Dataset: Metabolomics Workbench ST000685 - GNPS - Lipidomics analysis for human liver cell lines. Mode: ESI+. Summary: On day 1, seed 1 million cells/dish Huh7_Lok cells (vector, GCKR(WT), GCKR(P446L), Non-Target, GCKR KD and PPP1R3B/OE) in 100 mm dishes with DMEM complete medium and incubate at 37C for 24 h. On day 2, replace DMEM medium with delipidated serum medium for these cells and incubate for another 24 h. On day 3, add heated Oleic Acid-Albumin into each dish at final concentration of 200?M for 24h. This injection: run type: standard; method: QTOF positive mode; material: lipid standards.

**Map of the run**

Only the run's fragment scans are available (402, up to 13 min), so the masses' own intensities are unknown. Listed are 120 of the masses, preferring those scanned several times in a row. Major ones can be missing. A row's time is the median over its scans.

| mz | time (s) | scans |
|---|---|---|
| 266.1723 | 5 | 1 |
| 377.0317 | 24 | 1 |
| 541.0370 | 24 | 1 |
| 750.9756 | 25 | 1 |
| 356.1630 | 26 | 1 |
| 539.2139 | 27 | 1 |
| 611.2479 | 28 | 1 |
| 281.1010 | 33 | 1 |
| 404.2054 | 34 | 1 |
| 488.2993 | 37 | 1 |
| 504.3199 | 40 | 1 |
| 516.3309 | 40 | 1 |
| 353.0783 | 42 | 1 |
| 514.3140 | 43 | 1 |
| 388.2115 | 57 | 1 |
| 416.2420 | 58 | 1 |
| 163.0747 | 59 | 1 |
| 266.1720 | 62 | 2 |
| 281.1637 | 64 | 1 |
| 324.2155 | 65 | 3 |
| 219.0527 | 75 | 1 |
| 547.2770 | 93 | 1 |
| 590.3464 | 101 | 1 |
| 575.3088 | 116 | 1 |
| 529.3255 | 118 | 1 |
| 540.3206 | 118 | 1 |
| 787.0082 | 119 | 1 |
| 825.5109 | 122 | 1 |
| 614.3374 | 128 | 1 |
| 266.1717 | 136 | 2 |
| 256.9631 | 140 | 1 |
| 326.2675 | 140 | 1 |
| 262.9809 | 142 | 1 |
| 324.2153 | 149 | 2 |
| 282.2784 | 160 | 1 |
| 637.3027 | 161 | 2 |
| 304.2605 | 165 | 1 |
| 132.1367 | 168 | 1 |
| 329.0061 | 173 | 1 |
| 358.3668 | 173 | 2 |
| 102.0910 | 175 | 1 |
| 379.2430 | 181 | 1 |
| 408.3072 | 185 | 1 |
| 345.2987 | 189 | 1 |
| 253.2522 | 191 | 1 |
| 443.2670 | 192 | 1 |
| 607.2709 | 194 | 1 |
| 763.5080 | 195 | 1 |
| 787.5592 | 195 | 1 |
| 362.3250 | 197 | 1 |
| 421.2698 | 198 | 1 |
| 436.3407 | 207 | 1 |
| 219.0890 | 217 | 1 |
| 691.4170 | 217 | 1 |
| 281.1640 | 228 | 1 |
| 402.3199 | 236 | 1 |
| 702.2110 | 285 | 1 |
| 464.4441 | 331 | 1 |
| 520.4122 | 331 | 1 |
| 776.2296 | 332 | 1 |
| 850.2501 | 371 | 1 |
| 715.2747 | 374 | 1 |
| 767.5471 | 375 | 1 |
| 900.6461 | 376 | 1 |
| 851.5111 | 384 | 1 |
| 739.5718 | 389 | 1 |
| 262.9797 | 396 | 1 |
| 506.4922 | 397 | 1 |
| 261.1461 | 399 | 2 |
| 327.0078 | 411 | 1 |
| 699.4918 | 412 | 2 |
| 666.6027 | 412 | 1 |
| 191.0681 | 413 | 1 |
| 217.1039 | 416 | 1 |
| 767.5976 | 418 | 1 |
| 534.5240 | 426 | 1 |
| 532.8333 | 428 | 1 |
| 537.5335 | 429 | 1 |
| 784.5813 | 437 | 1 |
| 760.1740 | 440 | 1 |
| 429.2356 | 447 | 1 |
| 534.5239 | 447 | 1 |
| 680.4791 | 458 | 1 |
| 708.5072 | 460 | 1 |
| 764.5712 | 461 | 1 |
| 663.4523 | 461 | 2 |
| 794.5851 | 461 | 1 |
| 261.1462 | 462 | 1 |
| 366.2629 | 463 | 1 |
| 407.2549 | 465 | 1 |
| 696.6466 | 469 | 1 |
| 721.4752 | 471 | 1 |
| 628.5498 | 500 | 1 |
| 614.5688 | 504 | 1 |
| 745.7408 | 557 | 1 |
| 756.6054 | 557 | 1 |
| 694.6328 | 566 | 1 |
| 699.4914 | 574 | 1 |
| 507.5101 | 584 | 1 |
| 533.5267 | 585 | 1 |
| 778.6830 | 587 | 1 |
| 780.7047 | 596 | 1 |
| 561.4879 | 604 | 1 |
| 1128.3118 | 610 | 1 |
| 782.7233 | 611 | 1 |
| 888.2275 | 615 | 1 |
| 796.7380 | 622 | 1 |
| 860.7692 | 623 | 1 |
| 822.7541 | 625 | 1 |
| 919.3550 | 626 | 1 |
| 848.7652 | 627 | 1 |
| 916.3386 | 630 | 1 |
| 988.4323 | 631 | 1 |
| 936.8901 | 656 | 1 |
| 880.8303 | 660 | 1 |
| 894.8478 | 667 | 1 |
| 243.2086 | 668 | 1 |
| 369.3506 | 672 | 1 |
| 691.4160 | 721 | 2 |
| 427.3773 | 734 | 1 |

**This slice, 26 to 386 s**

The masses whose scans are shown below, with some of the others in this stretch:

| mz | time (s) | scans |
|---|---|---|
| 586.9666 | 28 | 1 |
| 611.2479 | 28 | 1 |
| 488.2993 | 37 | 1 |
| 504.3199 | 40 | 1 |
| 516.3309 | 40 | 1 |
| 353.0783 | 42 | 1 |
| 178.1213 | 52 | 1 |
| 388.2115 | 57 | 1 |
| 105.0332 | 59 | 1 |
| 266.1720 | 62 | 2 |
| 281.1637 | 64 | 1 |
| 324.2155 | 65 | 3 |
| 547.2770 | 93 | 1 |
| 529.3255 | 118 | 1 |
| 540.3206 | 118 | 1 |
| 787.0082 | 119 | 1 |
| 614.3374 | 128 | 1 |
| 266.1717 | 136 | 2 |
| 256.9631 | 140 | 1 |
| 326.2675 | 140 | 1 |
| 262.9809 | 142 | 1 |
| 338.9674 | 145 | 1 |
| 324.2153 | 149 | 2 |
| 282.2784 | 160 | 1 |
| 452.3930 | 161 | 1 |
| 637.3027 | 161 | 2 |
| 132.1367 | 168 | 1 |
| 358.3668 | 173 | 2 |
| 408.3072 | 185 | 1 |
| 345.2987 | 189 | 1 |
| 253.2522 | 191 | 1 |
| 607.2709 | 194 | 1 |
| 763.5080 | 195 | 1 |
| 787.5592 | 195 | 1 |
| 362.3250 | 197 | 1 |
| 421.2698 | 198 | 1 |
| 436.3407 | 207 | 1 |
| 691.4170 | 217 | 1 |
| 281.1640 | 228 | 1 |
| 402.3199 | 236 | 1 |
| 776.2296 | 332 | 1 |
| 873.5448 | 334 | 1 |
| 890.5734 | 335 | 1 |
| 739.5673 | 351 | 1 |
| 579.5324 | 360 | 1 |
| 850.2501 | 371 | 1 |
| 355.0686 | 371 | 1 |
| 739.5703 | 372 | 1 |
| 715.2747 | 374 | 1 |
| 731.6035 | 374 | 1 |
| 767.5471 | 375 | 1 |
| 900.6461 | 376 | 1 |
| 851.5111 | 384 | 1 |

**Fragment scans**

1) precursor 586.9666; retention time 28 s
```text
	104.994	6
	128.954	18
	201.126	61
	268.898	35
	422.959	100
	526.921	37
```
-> Likely inorganic or metal-containing ion. (p = 0.65)

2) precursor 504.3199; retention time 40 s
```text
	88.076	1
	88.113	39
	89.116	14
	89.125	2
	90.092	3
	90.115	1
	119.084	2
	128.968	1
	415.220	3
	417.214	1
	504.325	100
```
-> Small ions: 119.084 C9H11+, 88.113 C5H14N+. Formula: undetermined. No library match.

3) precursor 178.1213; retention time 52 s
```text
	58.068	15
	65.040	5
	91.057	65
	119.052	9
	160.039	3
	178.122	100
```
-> Best ion formula, uncertain: C11H16NO+.

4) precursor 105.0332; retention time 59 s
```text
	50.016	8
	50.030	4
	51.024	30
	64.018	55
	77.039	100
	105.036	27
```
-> Composition C7H5O+; not identified further. (p = 0.99)

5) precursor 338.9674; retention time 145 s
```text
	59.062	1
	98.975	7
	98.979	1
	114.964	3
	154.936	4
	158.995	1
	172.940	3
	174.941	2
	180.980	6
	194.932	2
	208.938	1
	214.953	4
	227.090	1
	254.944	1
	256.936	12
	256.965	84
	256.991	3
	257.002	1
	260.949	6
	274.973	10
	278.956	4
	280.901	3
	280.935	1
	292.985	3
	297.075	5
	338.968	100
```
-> Likely inorganic or metal-containing ion. (p = 0.80)

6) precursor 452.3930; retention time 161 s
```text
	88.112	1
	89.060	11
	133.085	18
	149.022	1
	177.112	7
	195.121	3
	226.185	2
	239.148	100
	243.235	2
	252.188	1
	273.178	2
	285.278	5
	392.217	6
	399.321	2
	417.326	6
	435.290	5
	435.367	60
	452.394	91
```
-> C24H54NO6+; most likely C24H50O6 as [M+NH4]+. No structure assigned. (p = 0.97). Class: Organooxygen compounds.
Structure candidates for C24H50O6 [M+NH4]+, most likely first: CCCCCCCCCCCCCCOCCOCCOCCOCCOCCO 0.43 | CCCCCCCCCCCCC(C)OCCOCCOCCOCCOCCO (in silico) 0.05 | something else 0.52

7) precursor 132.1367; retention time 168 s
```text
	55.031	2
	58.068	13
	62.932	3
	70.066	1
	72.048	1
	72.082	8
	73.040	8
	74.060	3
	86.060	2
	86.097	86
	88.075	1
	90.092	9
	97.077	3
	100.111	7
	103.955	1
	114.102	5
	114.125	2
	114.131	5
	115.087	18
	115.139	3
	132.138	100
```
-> Small ions: 100.111 C6H14N+. Formula: undetermined. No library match.

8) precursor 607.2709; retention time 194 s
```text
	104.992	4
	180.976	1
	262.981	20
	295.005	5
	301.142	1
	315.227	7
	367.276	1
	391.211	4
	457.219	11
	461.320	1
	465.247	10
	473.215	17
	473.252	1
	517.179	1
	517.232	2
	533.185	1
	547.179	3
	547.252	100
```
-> Composition C29H44NaO12+; not identified further. (p = 0.93)

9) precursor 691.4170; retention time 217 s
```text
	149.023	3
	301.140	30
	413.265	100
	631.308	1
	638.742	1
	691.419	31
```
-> Best ion formula, uncertain: C40H60NaO8+. (p = 0.68)

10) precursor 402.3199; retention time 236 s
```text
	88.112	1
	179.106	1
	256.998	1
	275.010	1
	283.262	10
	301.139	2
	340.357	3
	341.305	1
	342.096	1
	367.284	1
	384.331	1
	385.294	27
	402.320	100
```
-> Peaks explained: 385.294 C22H41O5+, 283.262 C18H35O2+. Best ion formula, uncertain: C22H44NO5+. (p = 0.69)

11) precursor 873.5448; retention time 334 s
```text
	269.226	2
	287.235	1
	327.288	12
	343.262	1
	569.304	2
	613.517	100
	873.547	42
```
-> Lipid PI 37:4 (C46H81O13P, [M+H]+); chains and positions are not fixed. (p = 1.00)

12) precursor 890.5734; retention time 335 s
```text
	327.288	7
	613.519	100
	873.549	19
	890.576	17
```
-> Elutes with scan 11, and the two masses fit one molecule, C46H81O13P, as [M+H]+ there and [M+NH4]+ here. The ion is then C46H85NO13P+.

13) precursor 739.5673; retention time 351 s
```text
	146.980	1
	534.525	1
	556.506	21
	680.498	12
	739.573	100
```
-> C40H81N2NaO6P+; most likely C40H81N2O6P as [M+Na]+. No structure assigned. (p = 0.97)

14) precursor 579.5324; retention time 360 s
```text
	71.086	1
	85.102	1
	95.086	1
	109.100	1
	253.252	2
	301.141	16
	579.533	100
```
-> Tentative formulas, best first: C37H71O4+ 0.82. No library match.

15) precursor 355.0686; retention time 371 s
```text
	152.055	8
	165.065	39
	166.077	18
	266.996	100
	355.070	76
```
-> Best ion formula, uncertain: C26H12P+. May be an in-source fragment.

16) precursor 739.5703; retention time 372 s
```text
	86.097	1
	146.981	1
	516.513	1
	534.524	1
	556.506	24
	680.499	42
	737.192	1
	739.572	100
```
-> C40H81N2NaO6P+; most likely C40H81N2O6P as [M+Na]+. No structure assigned. (p = 0.97)

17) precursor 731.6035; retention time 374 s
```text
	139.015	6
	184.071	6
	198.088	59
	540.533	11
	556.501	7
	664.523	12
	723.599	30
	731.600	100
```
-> Best ion formula, uncertain: C41H84N2O6P+. (p = 0.72)

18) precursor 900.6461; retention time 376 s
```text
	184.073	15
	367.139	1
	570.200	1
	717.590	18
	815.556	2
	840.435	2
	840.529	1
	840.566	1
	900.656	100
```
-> Fragment formulas: 815.556 C48H80O8P+, 184.073 C5H15NO4P+. The ion is best explained as C53H91NO8P+.

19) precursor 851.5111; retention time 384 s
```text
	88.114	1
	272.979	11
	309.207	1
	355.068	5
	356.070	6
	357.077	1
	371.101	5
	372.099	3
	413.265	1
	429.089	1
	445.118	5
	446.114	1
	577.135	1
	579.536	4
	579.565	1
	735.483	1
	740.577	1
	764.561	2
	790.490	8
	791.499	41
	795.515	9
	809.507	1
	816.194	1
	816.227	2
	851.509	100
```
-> Best ion formula, uncertain: C43H77N2NaO11P+. Another ion of the same compound would help confirm this.

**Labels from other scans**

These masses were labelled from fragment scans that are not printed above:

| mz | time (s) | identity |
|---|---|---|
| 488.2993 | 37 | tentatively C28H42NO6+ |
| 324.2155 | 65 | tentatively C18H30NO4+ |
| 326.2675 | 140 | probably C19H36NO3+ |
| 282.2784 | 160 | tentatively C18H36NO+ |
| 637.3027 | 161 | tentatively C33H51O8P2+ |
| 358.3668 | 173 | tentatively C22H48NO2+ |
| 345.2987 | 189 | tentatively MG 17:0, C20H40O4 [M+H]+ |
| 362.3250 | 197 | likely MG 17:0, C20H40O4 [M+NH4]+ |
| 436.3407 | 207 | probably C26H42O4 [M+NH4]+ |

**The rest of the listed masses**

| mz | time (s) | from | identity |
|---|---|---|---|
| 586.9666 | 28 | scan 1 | probably an inorganic or metal-containing ion |
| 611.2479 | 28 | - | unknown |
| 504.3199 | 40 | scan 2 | unknown |
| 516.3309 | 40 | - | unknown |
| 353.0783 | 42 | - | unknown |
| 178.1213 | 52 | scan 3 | tentatively C11H16NO+ |
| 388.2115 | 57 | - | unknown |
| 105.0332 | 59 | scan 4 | C7H5O+ |
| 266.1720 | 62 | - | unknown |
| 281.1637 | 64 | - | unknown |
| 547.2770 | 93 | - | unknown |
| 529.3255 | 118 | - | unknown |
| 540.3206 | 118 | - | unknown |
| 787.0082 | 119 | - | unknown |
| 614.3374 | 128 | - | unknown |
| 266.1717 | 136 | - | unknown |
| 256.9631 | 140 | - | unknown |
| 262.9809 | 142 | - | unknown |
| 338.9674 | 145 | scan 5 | probably an inorganic or metal-containing ion |
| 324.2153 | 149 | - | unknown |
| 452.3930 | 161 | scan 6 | probably C24H50O6 [M+NH4]+ |
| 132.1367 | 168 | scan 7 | unknown |
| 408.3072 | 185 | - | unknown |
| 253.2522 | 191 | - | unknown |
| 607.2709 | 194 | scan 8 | C29H44NaO12+ |
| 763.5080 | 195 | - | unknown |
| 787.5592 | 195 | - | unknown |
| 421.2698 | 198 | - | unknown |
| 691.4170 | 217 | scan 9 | tentatively C40H60NaO8+ |
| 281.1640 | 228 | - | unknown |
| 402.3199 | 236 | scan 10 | tentatively C22H44NO5+ |
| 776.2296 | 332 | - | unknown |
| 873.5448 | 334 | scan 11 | PI 37:4, C46H81O13P [M+H]+ |
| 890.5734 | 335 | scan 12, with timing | probably [M+NH4]+ of the molecule that gives 873.5448 (PI 37:4) |
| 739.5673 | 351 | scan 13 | probably C40H81N2O6P [M+Na]+ |
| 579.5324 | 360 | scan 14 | unknown |
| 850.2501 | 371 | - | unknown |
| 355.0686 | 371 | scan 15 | tentatively C26H12P+ |
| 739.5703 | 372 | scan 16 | probably C40H81N2O6P [M+Na]+ |
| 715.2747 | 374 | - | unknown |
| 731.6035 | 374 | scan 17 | tentatively C41H84N2O6P+ |
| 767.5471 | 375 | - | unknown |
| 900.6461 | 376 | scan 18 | C53H91NO8P+ |
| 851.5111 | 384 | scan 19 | tentatively C43H77N2NaO11P+ |

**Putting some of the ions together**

- At 334 s, 2 masses probably come from one molecule, PI 37:4 (C46H81O13P): 873.5448 [M+H]+ and 890.5734 [M+NH4]+.